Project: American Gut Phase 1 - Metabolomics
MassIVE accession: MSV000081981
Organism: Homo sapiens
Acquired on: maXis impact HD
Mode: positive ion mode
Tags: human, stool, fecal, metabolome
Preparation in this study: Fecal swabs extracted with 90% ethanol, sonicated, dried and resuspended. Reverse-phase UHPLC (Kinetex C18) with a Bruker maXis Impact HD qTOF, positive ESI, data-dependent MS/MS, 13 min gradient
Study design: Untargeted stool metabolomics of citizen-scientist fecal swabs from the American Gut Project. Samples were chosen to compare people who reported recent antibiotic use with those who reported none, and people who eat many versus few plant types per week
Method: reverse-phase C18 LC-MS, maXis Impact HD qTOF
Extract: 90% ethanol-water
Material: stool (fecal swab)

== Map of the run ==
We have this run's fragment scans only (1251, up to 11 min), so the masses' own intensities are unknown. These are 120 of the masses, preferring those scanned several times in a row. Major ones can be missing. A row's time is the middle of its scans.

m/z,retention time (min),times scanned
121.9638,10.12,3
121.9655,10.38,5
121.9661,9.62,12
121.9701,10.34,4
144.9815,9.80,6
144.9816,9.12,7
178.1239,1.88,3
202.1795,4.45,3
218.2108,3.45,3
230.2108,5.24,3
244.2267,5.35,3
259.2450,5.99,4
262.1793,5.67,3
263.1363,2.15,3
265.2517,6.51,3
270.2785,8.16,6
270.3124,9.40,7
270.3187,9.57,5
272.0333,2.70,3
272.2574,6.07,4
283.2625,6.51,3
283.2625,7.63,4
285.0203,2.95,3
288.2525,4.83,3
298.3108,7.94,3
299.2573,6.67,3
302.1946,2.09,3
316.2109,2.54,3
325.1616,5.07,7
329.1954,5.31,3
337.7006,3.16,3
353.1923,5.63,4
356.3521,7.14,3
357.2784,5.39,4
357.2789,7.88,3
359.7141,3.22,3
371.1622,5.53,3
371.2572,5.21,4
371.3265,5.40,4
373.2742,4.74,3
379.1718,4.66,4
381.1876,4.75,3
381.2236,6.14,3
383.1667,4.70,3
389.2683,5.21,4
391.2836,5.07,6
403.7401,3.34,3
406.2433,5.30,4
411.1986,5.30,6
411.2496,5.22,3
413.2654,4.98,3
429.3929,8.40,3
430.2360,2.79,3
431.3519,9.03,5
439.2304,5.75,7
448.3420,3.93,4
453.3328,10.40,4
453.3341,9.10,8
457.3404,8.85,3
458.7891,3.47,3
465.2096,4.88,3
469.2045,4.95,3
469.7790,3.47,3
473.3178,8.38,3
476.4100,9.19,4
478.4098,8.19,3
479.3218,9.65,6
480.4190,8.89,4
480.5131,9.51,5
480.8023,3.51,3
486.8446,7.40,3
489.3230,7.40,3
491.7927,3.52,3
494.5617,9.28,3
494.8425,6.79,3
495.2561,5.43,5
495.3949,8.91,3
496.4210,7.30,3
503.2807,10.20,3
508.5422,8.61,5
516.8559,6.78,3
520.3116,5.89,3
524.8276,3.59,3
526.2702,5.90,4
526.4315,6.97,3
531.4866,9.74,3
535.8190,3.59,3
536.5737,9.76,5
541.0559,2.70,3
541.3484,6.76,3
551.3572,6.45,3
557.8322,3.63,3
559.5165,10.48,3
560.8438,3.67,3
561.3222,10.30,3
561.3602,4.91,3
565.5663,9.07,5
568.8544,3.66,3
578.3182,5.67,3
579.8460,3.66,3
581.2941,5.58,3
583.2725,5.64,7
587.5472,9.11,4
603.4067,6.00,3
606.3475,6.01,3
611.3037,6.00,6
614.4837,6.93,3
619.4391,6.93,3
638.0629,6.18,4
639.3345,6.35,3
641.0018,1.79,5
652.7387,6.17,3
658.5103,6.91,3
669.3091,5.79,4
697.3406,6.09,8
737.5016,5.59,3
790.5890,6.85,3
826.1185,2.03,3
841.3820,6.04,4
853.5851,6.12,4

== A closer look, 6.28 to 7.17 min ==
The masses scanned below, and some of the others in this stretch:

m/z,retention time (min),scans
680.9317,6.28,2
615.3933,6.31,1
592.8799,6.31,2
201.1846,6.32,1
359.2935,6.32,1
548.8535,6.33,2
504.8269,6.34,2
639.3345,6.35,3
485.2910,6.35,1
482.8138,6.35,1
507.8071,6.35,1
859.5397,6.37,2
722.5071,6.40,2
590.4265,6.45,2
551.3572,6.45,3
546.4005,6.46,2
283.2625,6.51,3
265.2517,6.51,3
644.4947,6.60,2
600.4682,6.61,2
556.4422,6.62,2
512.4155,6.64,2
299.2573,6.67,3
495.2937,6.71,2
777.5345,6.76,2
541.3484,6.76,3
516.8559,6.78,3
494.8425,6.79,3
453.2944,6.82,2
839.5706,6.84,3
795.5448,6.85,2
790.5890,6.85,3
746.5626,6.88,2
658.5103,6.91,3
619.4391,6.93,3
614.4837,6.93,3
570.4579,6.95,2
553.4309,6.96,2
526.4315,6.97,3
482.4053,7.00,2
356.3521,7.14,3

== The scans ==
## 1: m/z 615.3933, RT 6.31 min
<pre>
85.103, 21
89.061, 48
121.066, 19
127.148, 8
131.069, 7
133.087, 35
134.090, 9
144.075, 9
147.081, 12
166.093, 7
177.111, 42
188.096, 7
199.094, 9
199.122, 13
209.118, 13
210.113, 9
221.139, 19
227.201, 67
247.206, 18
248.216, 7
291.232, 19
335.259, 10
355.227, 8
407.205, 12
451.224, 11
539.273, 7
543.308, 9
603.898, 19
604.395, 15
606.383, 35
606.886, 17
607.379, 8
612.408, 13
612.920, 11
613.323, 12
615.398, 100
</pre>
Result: Ion formula probably C29H59O13+. This scan alone may not settle the call.

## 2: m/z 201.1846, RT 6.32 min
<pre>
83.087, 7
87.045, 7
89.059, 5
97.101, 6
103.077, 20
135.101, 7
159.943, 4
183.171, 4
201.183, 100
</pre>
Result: Ion formula C12H25O2+; adduct and structure open.

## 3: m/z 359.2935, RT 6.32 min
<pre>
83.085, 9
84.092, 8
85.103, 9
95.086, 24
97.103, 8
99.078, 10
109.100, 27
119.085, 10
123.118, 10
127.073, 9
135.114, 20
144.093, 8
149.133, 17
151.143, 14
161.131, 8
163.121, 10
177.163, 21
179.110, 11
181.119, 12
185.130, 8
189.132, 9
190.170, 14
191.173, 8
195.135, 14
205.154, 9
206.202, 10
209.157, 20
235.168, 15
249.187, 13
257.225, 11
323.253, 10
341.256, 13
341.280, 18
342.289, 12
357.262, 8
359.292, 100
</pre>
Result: Ion formula C24H39O2+; adduct and structure open.

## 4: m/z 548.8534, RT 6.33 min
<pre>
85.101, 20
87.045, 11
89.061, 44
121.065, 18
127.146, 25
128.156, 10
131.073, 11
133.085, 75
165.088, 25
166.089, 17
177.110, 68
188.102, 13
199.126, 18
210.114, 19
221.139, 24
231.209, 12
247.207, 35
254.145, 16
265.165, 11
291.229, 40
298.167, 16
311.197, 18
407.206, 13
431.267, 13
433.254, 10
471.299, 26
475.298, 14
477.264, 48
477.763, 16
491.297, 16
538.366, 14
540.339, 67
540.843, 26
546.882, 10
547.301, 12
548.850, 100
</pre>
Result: Fragments with one fitting formula: 121.065 C8H9O+, 89.061 C4H9O2+, 85.101 C6H13+. Often a marker: 89.061 (polyethylene glycol unit); isomers are possible.

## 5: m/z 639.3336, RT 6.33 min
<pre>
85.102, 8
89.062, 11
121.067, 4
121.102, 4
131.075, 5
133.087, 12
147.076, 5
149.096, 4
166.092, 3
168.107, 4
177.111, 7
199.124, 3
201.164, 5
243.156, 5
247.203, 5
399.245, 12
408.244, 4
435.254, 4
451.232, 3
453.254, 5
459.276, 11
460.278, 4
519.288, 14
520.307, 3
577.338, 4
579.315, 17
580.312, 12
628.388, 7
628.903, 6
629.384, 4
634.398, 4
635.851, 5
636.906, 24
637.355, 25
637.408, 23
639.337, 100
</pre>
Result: Ion formula probably C31H52NaO12+. This scan alone may not settle the call.

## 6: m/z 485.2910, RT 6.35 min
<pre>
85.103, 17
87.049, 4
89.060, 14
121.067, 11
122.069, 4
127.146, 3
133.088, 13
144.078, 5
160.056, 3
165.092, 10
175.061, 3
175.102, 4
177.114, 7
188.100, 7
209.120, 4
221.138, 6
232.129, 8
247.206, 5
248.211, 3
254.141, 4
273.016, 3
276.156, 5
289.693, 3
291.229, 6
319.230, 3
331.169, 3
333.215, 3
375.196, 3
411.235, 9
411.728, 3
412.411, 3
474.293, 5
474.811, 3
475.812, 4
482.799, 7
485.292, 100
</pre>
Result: Ion formula probably C29H41O6+. Possibly formed in the source.

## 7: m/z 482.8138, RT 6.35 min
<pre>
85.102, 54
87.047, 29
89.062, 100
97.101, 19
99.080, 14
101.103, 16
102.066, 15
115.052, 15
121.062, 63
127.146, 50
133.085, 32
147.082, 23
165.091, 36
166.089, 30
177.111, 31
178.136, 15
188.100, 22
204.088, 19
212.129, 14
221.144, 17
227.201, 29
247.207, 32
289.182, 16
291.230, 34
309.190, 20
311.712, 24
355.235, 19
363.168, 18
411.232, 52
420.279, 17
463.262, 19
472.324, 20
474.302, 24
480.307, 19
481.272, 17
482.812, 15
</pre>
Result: Fragments with one fitting formula: 97.101 C7H13+, 85.102 C6H13+.

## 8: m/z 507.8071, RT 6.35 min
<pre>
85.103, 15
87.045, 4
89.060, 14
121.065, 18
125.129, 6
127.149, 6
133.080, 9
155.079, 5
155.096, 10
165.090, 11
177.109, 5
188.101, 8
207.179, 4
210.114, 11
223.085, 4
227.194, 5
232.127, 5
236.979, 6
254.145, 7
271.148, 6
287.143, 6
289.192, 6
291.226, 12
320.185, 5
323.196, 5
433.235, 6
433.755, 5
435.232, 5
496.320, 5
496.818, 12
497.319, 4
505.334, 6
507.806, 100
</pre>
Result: Fragments with one fitting formula: 127.149 C9H19+, 121.065 C8H9O+, 89.060 C4H9O2+. Often a marker: 89.060 (polyethylene glycol unit); isomers are possible.

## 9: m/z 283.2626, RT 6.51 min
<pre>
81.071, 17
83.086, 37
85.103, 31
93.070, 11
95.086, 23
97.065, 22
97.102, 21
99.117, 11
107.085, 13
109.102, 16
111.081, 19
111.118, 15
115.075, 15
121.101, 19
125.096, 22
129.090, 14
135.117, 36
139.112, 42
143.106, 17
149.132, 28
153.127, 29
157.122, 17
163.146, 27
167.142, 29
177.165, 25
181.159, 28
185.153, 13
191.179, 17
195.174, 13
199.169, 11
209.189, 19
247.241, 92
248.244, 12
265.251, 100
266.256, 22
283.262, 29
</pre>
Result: Ion formula C18H35O2+; adduct and structure open. Estimated probability 1.00.
Peaks: 81.071 = C6H9+; 83.086 = C6H11+; 93.070 = C7H9+; 95.086 = C7H11+; 97.065 = C6H9O+; 97.102 = C7H13+; 99.117 = C7H15+; 107.085 = C8H11+; 111.081 = C7H11O+; 115.075 = C6H11O2+; 121.101 = C9H13+; 125.096 = C8H13O+; 129.090 = C7H13O2+; 135.117 = C10H15+; 139.112 = C9H15O+; 143.106 = C8H15O2+; 149.132 = C11H17+; 153.127 = C10H17O+; 157.122 = C9H17O2+; 167.142 = C11H19O+; 181.159 = C12H21O+; 185.153 = C11H21O2+ (loss of C7H14); 195.174 = C13H23O+ (loss of C5H12O); 199.169 = C12H23O2+ (loss of C6H12); 209.189 = C14H25O+ (loss of C4H10O); 247.241 = C18H31+ (loss of 2 H2O); 265.251 = C18H33O+ (loss of H2O); 283.262 = C18H35O2+ (precursor)

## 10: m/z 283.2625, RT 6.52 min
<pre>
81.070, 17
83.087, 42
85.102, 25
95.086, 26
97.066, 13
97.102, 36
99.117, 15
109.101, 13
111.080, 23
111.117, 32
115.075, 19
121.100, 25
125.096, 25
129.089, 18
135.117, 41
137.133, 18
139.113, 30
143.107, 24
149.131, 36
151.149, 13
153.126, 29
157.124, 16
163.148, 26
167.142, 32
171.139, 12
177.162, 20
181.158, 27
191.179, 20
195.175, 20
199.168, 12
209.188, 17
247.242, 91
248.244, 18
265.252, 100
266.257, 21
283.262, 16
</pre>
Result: Ion formula C18H35O2+; adduct and structure open. Estimated probability 1.00.
Peaks: 81.070 = C6H9+; 85.102 = C6H13+; 95.086 = C7H11+; 99.117 = C7H15+; 109.101 = C8H13+; 111.080 = C7H11O+; 111.117 = C8H15+; 115.075 = C6H11O2+; 121.100 = C9H13+; 125.096 = C8H13O+; 135.117 = C10H15+; 137.133 = C10H17+; 143.107 = C8H15O2+; 149.131 = C11H17+; 151.149 = C11H19+; 153.126 = C10H17O+; 167.142 = C11H19O+; 171.139 = C10H19O2+; 181.158 = C12H21O+; 195.175 = C13H23O+ (loss of C5H12O); 199.168 = C12H23O2+ (loss of C6H12); 247.242 = C18H31+ (loss of 2 H2O); 265.252 = C18H33O+ (loss of H2O); 283.262 = C18H35O2+ (precursor)

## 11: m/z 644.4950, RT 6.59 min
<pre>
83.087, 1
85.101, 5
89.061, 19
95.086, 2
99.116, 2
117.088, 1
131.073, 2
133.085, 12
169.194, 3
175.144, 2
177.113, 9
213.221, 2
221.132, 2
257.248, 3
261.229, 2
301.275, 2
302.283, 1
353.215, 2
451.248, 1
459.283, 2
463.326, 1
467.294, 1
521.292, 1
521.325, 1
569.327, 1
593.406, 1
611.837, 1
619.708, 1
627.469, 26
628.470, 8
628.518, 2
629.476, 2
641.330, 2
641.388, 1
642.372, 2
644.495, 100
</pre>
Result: Likely formula C32H66O11 ([M+NH4]+, ion C32H70NO11+). Estimated probability 0.95. Likely class: Organooxygen compounds.
Possible structures for C32H66O11 [M+NH4]+ (probability): CCCCCCCCCCCCOCCOCCOCCOCCOCCOCCOCCOCCOCCOCCO, p=0.51; something else, p=0.49
Peaks: 85.101 = C6H13+; 89.061 = C4H9O2+; 95.086 = C7H11+; 99.116 = C7H15+; 133.085 = C6H13O3+; 169.194 = C12H25+; 213.221 = C14H29O+; 221.132 = C17H17+; 257.248 = C16H33O2+; 301.275 = C18H37O3+; 302.283 = C21H36N+; 353.215 = C16H33O8+; 627.469 = C32H67O11+ (loss of NH3); 644.495 = C32H70NO11+ (precursor)

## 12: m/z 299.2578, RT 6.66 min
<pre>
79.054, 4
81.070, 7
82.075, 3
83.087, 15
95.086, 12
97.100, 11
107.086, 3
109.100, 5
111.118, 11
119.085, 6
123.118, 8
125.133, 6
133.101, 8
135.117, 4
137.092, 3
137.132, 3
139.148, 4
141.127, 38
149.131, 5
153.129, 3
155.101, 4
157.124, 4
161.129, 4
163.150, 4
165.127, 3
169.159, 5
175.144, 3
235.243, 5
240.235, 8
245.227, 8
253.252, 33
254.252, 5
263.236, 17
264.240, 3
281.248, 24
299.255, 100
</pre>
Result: Ion formula C18H35O3+; adduct and structure open. Estimated probability 1.00.
Peaks: 79.054 = C6H7+; 81.070 = C6H9+; 95.086 = C7H11+; 97.100 = C7H13+; 107.086 = C8H11+; 109.100 = C8H13+; 111.118 = C8H15+; 119.085 = C9H11+; 125.133 = C9H17+; 133.101 = C10H13+; 135.117 = C10H15+; 137.132 = C10H17+; 139.148 = C10H19+; 141.127 = C9H17O+; 169.159 = C11H21O+; 245.227 = C18H29+ (loss of 3 H2O); 253.252 = C17H33O+ (loss of CH2O2); 263.236 = C18H31O+ (loss of 2 H2O); 281.248 = C18H33O2+ (loss of H2O); 299.255 = C18H35O3+ (precursor)

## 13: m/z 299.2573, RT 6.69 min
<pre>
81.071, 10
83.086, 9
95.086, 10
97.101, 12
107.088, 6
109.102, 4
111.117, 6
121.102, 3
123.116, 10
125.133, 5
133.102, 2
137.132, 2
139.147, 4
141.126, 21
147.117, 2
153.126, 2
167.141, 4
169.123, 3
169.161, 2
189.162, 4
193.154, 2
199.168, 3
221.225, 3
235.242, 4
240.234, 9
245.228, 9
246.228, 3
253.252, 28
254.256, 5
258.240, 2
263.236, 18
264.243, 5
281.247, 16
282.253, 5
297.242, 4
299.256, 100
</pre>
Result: Ion formula C18H35O3+; adduct and structure open. Estimated probability 1.00.
Peaks: 81.071 = C6H9+; 83.086 = C6H11+; 95.086 = C7H11+; 97.101 = C7H13+; 111.117 = C8H15+; 123.116 = C9H15+; 125.133 = C9H17+; 137.132 = C10H17+; 139.147 = C10H19+; 141.126 = C9H17O+; 147.117 = C11H15+; 199.168 = C12H23O2+; 221.225 = C16H29+ (loss of C2H6O3); 235.242 = C17H31+ (loss of CH2O2 + H2O); 253.252 = C17H33O+ (loss of CH2O2); 263.236 = C18H31O+ (loss of 2 H2O); 281.247 = C18H33O2+ (loss of H2O); 299.256 = C18H35O3+ (precursor)

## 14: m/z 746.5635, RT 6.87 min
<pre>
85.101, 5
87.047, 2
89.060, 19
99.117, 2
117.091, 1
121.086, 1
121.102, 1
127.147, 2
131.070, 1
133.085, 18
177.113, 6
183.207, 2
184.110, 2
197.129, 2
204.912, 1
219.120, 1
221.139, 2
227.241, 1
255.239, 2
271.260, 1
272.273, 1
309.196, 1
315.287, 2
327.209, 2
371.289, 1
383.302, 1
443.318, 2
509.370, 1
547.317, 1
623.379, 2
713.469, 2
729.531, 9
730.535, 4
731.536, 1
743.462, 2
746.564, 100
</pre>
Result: Likely formula C37H76O13 ([M+NH4]+, ion C37H80NO13+). Estimated probability 0.92. Likely class: Organooxygen compounds.
Possible structures for C37H76O13 [M+NH4]+ (probability): CCCCCCCCCCCCCOCCOCCOCCOCCOCCOCCOCCOCCOCCOCCOCCOCCO, p=0.34; CC(C)CCCCCCCCCCOCCOCCOCCOCCOCCOCCOCCOCCOCCOCCOCCOCCO, p=0.06; something else, p=0.60
Peaks: 85.101 = C6H13+; 89.060 = C4H9O2+; 99.117 = C7H15+; 117.091 = C6H13O2+; 121.086 = C5H13O3+; 121.102 = C9H13+; 127.147 = C9H19+; 131.070 = C6H11O3+; 133.085 = C6H13O3+; 221.139 = C10H21O5+; 315.287 = C19H39O3+; 327.209 = C25H27+; 729.531 = C37H77O13+ (loss of NH3); 746.564 = C37H80NO13+ (precursor)

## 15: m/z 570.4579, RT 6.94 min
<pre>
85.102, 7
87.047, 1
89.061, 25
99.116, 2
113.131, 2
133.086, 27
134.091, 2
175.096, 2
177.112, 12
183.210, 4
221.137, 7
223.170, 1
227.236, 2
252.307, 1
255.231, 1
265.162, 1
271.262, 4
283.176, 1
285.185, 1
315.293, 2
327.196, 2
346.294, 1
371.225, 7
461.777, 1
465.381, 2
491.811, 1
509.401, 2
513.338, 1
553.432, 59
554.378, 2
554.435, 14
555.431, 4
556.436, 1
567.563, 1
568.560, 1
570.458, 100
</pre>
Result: Likely formula C29H60O9 ([M+NH4]+, ion C29H64NO9+). Estimated probability 0.96. Likely class: Organooxygen compounds.
Possible structures for C29H60O9 [M+NH4]+ (probability): CCCCCCCCCCCCCOCCOCCOCCOCCOCCOCCOCCOCCO, p=0.33; CC(C)CCCCCCCCCCOCCOCCOCCOCCOCCOCCOCCOCCO, p=0.07; something else, p=0.60
Peaks: 133.086 = C6H13O3+; 177.112 = C8H17O4+; 183.210 = C13H27+; 221.137 = C10H21O5+; 271.262 = C17H35O2+; 371.225 = C16H35O9+; 509.401 = C27H57O8+ (loss of C2H7NO); 553.432 = C29H61O9+ (loss of NH3); 570.458 = C29H64NO9+ (precursor)

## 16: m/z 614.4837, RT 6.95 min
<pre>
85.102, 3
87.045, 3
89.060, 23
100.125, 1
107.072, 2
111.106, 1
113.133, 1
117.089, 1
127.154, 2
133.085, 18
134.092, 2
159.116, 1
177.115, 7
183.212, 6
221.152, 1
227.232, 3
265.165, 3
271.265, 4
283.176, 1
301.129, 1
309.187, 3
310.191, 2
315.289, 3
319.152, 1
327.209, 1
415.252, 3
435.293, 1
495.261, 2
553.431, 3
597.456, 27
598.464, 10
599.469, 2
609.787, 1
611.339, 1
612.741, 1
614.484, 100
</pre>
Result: Ion formula C31H68NO10+; adduct and structure open. Estimated probability 0.98. Likely class: Organooxygen compounds.
Peaks: 85.102 = C6H13+; 87.045 = C4H7O2+; 89.060 = C4H9O2+; 113.133 = C8H17+; 133.085 = C6H13O3+; 159.116 = C12H15+; 177.115 = C11H15NO+•; 265.165 = C12H25O6+; 315.289 = C19H39O3+; 415.252 = C18H39O10+; 553.431 = C29H61O9+ (loss of C2H7NO); 597.456 = C31H65O10+ (loss of NH3); 614.484 = C31H68NO10+ (precursor)

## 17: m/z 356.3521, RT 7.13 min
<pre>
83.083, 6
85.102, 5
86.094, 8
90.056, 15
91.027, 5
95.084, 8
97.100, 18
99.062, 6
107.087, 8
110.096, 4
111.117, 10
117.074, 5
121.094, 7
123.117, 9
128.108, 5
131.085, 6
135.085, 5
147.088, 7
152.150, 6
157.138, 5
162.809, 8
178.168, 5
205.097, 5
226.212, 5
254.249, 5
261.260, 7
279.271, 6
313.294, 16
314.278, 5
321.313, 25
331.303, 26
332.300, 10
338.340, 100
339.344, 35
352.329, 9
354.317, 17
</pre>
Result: Ion formula C22H46NO2+; adduct and structure open. Estimated probability 0.99.
Peaks: 85.102 = C6H13+; 90.056 = C3H8NO2+; 110.096 = C7H12N+; 111.117 = C8H15+; 123.117 = C9H15+; 321.313 = C22H41O+ (loss of H2O + NH3); 338.340 = C22H44NO+ (loss of H2O)

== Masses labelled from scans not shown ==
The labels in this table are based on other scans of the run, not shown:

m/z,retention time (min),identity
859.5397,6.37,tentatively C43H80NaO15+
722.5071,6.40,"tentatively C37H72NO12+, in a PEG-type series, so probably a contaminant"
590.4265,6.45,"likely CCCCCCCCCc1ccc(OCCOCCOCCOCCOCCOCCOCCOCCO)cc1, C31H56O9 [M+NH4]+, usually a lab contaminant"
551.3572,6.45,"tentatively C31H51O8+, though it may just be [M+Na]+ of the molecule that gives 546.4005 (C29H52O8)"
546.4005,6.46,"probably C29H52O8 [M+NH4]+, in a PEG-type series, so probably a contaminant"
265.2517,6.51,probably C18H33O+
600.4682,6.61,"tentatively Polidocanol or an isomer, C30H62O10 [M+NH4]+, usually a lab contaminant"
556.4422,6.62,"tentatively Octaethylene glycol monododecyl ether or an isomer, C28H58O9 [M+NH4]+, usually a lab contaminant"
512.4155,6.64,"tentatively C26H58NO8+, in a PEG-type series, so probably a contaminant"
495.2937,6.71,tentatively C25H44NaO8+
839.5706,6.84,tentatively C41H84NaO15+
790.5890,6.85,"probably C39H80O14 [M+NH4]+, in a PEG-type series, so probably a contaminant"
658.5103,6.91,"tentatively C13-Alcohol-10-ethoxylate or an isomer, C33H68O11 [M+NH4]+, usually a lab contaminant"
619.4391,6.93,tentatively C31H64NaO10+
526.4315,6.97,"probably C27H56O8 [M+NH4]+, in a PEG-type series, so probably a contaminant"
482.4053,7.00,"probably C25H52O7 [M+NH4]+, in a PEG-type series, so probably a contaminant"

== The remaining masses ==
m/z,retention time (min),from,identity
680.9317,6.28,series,"likely an ethoxylated polymer, in a series with steps of C2H4O"
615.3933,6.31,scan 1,tentatively C29H59O13+
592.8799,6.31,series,"likely an ethoxylated polymer, in a series with steps of C2H4O"
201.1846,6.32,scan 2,probably C12H25O2+
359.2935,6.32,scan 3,probably C24H39O2+
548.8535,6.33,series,"likely an ethoxylated polymer, in a series with steps of C2H4O"
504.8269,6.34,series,"likely an ethoxylated polymer, in a series with steps of C2H4O"
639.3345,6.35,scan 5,tentatively C31H52NaO12+
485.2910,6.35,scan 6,tentatively C29H41O6+
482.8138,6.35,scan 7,unlabelled
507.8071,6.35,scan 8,unlabelled
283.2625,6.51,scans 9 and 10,C18H35O2+
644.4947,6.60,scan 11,"probably C32H66O11 [M+NH4]+, in a PEG-type series, so probably a contaminant"
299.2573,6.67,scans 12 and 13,C18H35O3+
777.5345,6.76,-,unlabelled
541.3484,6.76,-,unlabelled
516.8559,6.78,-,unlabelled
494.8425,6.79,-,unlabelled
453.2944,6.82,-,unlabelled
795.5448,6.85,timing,"probably [M+Na]+ of the molecule that gives 790.5890 (C39H80O14), in a PEG-type series, so probably a contaminant"
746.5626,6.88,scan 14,"probably C37H76O13 [M+NH4]+, in a PEG-type series, so probably a contaminant"
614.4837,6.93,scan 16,"C31H68NO10+, in a PEG-type series, so probably a contaminant"
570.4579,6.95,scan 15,"probably C29H60O9 [M+NH4]+, in a PEG-type series, so probably a contaminant"
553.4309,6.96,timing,"probably [M+H]+ of the molecule that gives 570.4579 (C29H60O9), in a PEG-type series, so probably a contaminant"
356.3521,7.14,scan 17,C22H46NO2+

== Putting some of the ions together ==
- At 6.85 min, 2 masses probably come from one molecule, C39H80O14, in a PEG-type series, so probably a contaminant: 790.5890 [M+NH4]+ and 795.5448 [M+Na]+.
- At 6.95 min, 2 masses probably come from one molecule, C29H60O9, in a PEG-type series, so probably a contaminant: 570.4579 [M+NH4]+ and 553.4309 [M+H]+.